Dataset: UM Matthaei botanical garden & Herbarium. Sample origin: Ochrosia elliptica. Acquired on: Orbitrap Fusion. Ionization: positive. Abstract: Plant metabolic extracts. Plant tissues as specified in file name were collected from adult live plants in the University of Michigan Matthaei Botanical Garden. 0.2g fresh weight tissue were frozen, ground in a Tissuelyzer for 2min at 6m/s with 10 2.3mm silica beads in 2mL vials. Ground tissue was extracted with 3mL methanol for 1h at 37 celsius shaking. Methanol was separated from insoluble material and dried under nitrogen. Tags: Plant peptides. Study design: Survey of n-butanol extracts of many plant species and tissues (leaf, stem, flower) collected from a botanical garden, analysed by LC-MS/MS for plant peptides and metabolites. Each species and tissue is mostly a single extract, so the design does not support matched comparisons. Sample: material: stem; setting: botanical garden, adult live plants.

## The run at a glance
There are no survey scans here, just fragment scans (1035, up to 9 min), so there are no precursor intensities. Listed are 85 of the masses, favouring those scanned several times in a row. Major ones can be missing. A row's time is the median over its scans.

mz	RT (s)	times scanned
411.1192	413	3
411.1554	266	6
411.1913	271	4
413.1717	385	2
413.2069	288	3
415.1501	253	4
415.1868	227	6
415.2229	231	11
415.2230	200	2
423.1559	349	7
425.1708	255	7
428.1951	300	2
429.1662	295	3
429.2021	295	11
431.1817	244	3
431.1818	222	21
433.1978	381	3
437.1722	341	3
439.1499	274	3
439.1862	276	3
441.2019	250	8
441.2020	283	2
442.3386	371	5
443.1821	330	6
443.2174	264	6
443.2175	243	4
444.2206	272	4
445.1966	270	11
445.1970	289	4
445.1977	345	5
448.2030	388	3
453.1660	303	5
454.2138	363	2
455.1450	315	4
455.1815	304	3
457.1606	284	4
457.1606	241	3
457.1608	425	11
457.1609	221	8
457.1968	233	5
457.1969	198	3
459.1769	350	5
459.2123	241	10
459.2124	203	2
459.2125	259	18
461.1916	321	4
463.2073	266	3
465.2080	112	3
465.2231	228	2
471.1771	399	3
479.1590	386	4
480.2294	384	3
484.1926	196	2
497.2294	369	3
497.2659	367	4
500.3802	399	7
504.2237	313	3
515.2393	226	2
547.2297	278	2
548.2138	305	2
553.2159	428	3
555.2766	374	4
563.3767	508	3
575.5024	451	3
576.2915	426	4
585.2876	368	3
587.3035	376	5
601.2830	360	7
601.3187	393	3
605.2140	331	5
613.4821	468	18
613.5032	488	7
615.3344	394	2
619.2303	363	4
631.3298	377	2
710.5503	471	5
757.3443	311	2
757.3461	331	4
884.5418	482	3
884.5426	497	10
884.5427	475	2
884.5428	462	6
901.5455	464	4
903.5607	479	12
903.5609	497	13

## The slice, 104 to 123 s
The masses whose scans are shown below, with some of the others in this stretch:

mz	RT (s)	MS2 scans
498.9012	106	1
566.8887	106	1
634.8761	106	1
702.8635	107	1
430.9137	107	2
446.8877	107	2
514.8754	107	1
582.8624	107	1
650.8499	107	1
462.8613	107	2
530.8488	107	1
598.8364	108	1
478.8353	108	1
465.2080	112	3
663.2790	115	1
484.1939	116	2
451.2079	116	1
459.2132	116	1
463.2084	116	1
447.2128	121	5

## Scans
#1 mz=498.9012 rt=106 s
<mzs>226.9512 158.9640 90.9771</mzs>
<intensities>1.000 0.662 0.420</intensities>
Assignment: Likely salt cluster ion. Confidence 0.96.

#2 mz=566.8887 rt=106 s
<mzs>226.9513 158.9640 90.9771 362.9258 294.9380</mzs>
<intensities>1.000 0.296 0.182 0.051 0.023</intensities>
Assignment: Likely salt cluster ion. Confidence 0.80.

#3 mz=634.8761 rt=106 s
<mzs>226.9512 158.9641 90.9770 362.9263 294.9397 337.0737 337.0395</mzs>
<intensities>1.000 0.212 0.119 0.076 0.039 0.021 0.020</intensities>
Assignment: Likely salt cluster ion. Confidence 0.80.

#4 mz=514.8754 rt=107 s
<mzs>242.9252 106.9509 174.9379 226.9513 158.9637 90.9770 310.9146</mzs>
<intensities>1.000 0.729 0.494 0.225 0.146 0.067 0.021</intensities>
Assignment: Likely inorganic or metal-containing ion. Confidence 0.80.

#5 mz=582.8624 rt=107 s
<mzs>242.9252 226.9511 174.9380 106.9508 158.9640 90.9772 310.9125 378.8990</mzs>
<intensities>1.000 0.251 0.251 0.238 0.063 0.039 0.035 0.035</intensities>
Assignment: Likely inorganic or metal-containing ion. Confidence 0.80.

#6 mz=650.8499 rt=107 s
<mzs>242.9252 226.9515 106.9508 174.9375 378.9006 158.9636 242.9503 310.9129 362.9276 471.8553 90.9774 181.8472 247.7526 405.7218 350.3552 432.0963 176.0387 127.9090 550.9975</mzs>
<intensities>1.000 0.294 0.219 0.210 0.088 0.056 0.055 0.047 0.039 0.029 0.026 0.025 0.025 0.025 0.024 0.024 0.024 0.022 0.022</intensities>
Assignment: Likely inorganic or metal-containing ion. Confidence 0.80.

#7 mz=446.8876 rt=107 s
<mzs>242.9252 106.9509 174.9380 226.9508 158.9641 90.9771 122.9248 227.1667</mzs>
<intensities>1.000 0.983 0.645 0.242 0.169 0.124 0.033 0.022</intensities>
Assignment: Likely inorganic or metal-containing ion. Confidence 0.80.

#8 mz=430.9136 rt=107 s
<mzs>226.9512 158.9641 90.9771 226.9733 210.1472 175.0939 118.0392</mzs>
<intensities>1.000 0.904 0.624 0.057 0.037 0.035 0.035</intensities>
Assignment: Likely salt cluster ion. Confidence 0.80.

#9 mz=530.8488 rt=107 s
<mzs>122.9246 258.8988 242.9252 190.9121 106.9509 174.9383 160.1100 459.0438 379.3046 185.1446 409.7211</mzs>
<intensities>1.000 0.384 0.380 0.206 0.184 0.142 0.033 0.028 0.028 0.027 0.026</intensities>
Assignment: Likely inorganic or metal-containing ion. Confidence 0.80.

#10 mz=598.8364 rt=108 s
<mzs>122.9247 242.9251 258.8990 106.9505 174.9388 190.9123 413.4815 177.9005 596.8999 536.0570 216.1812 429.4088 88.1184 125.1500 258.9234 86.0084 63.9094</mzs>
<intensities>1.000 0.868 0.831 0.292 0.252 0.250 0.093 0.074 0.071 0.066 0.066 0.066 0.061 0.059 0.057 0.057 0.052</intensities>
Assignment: Likely inorganic or metal-containing ion. Confidence 0.80.

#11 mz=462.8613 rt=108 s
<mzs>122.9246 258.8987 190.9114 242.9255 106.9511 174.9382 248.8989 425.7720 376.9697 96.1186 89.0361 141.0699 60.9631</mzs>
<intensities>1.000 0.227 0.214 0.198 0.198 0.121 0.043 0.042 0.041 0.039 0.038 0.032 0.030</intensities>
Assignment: Likely inorganic or metal-containing ion. Confidence 0.80.

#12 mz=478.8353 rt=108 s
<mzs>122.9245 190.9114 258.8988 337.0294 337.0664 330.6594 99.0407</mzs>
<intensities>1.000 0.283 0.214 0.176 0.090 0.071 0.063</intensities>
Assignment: Likely inorganic or metal-containing ion. Confidence 0.80.

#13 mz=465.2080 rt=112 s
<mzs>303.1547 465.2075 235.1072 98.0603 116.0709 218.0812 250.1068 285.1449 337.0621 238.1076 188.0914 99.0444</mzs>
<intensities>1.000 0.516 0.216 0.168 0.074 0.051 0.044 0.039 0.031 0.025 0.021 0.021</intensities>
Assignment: Tentatively COC1=C(NC(CCC(N)=O)COC2OC(CO)C(O)C(O)C2O)CC(O)(CO)CC1=O or a related isomer (C19H32N2O11, [M+H]+). Confidence 0.51.
Assigned peaks:
- m/z 98.0603 C5H8NO+
- m/z 116.0709 C5H10NO2+
- m/z 218.0812 C12H12NO3+
- m/z 235.1072 C12H15N2O3+
- m/z 250.1068 C13H16NO4+
- m/z 303.1547 C13H23N2O6+ (loss of C6H10O5)
- m/z 465.2075 C19H33N2O11+ precursor
Ranked candidates for C19H32N2O11 [M+H]+:
- COC1=C(NC(CCC(N)=O)COC2OC(CO)C(O)C(O)C2O)CC(O)(CO)CC1=O, p=0.38
- COC1=C(NC(CCC(N)=O)COC2C(CO)OC(O)C(O)C2O)CC(O)(CO)CC1=O, p=0.18
- COC1=C(NC(CO)CCC(N)=O)CC(CO)(OC2C(CO)OC(O)C(O)C2O)CC1=O, p=0.03
- other, p=0.41

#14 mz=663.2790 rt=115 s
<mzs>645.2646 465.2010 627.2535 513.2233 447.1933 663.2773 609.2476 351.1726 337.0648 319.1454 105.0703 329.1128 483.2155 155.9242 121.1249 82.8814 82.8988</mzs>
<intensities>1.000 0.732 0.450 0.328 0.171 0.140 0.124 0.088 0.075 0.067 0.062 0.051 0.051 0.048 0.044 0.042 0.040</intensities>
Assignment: Ion formula probably C32H43N2O13+. Confidence 0.53.
Assigned peaks:
- m/z 105.0703 C8H9+
- m/z 319.1454 C20H19N2O2+
- m/z 329.1128 C17H17N2O5+
- m/z 465.2010 C26H29N2O6+ (loss of C6H14O7)
- m/z 513.2233 C27H33N2O8+ (loss of C5H10O5)
- m/z 609.2476 C32H37N2O10+ (loss of 3 H2O)
- m/z 627.2535 C32H39N2O11+ (loss of 2 H2O)
- m/z 645.2646 C32H41N2O12+ (loss of H2O)
- m/z 663.2773 C32H43N2O13+ precursor

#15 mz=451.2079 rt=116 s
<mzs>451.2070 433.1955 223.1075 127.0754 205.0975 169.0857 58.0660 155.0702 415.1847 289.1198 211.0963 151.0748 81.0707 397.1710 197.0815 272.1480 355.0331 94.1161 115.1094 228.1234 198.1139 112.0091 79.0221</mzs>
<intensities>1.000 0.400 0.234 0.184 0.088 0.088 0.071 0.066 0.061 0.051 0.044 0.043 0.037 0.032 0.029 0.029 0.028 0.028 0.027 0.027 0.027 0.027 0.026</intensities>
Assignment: Ion formula probably C22H31N2O8+. Confidence 0.63.
Assigned peaks:
- m/z 58.0660 C3H8N+
- m/z 81.0707 C6H9+
- m/z 127.0754 C7H11O2+
- m/z 151.0748 C9H11O2+
- m/z 155.0702 C8H11O3+
- m/z 169.0857 C9H13O3+
- m/z 197.0815 C10H13O4+
- m/z 205.0975 C11H13N2O2+
- m/z 211.0963 C11H15O4+
- m/z 223.1075 C11H15N2O3+
- m/z 228.1234 C11H18NO4+
- m/z 289.1198 C15H17N2O4+ (loss of C7H14O4)
- m/z 415.1847 C22H27N2O6+ (loss of 2 H2O)
- m/z 433.1955 C22H29N2O7+ (loss of H2O)
- m/z 451.2070 C22H31N2O8+ precursor

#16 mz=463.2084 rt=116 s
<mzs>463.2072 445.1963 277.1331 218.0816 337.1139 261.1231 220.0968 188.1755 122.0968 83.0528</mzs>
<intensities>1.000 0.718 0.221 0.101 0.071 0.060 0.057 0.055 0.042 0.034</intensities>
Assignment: By mass alone: 122.0968 C8H12N+.

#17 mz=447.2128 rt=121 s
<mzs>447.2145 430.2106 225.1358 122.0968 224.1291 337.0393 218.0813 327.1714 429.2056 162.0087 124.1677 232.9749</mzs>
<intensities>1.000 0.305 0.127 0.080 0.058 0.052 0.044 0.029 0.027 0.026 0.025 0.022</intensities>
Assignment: Ion formula probably C23H31N2O7+. Confidence 0.82.
Assigned peaks:
- m/z 122.0968 C8H12N+
- m/z 218.0813 C12H12NO3+
- m/z 224.1291 C12H18NO3+
- m/z 225.1358 C12H19NO3+•
- m/z 327.1714 C19H23N2O3+ (loss of C4H8O4)
- m/z 430.2106 C23H30N2O6+•
- m/z 447.2145 C23H31N2O7+ precursor

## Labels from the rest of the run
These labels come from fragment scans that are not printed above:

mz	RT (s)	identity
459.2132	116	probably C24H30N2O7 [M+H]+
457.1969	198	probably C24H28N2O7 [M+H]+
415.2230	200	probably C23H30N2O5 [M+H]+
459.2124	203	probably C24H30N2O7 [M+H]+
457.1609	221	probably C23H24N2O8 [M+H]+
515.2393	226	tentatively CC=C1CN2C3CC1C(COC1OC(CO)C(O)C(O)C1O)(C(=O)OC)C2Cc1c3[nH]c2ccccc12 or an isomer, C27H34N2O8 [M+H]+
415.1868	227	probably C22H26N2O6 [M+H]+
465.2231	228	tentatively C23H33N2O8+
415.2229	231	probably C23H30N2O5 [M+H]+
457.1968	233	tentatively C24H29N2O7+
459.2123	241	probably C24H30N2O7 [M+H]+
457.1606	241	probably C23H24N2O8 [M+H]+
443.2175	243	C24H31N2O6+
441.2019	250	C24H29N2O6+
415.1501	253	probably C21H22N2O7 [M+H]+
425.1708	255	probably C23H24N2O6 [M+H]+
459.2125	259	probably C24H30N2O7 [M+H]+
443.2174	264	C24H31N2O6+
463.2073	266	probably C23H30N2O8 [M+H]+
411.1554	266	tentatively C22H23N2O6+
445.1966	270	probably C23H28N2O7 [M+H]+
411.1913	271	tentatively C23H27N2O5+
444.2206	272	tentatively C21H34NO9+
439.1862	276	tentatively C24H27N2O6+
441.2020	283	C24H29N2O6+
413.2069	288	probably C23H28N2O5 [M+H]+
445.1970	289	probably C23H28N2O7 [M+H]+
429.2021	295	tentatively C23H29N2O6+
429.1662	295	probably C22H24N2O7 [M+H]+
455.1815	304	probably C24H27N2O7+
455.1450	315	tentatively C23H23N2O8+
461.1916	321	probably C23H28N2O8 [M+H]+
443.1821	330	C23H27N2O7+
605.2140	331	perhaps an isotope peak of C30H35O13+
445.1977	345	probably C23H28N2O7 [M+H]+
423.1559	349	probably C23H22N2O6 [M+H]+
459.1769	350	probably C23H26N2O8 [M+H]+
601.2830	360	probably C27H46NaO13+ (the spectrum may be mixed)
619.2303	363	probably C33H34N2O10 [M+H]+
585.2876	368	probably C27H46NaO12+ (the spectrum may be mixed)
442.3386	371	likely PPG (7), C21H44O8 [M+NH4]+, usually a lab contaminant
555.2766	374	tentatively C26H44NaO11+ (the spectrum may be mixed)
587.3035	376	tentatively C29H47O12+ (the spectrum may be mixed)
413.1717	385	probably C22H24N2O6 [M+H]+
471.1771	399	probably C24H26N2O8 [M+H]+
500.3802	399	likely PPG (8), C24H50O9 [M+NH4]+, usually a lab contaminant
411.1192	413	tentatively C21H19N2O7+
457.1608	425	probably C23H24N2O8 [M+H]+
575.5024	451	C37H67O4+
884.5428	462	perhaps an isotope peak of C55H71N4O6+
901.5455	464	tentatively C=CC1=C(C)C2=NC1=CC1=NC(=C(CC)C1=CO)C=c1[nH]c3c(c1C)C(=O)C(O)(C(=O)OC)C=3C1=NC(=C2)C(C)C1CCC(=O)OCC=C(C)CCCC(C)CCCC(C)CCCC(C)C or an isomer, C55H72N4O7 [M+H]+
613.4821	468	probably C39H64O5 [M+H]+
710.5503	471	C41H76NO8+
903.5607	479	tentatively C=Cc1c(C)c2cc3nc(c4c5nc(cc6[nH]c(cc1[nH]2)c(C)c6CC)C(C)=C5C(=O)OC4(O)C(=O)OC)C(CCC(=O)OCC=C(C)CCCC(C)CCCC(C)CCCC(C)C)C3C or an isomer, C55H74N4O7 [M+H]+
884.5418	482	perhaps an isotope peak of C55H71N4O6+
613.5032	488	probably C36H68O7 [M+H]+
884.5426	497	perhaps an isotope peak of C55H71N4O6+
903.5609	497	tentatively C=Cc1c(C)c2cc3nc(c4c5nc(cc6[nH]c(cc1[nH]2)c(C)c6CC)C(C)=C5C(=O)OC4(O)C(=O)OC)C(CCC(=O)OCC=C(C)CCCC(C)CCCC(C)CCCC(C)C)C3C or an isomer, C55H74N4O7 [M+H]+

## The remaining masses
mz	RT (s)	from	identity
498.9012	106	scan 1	probably a salt cluster ion
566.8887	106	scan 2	probably a salt cluster ion
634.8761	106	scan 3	probably a salt cluster ion
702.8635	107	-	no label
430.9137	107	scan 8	probably a salt cluster ion
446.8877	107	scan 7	probably an inorganic or metal-containing ion
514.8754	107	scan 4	probably an inorganic or metal-containing ion
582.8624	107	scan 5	probably an inorganic or metal-containing ion
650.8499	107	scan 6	probably an inorganic or metal-containing ion
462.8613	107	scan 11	probably an inorganic or metal-containing ion
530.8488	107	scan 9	probably an inorganic or metal-containing ion
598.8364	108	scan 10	probably an inorganic or metal-containing ion
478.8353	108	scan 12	probably an inorganic or metal-containing ion
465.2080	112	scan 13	tentatively COC1=C(NC(CCC(N)=O)COC2OC(CO)C(O)C(O)C2O)CC(O)(CO)CC1=O or an isomer, C19H32N2O11 [M+H]+
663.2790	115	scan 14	tentatively C32H43N2O13+
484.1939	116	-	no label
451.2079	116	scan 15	tentatively C22H31N2O8+
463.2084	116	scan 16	no label
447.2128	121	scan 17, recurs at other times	tentatively C23H31N2O7+ (perhaps background, or a peak's tail)
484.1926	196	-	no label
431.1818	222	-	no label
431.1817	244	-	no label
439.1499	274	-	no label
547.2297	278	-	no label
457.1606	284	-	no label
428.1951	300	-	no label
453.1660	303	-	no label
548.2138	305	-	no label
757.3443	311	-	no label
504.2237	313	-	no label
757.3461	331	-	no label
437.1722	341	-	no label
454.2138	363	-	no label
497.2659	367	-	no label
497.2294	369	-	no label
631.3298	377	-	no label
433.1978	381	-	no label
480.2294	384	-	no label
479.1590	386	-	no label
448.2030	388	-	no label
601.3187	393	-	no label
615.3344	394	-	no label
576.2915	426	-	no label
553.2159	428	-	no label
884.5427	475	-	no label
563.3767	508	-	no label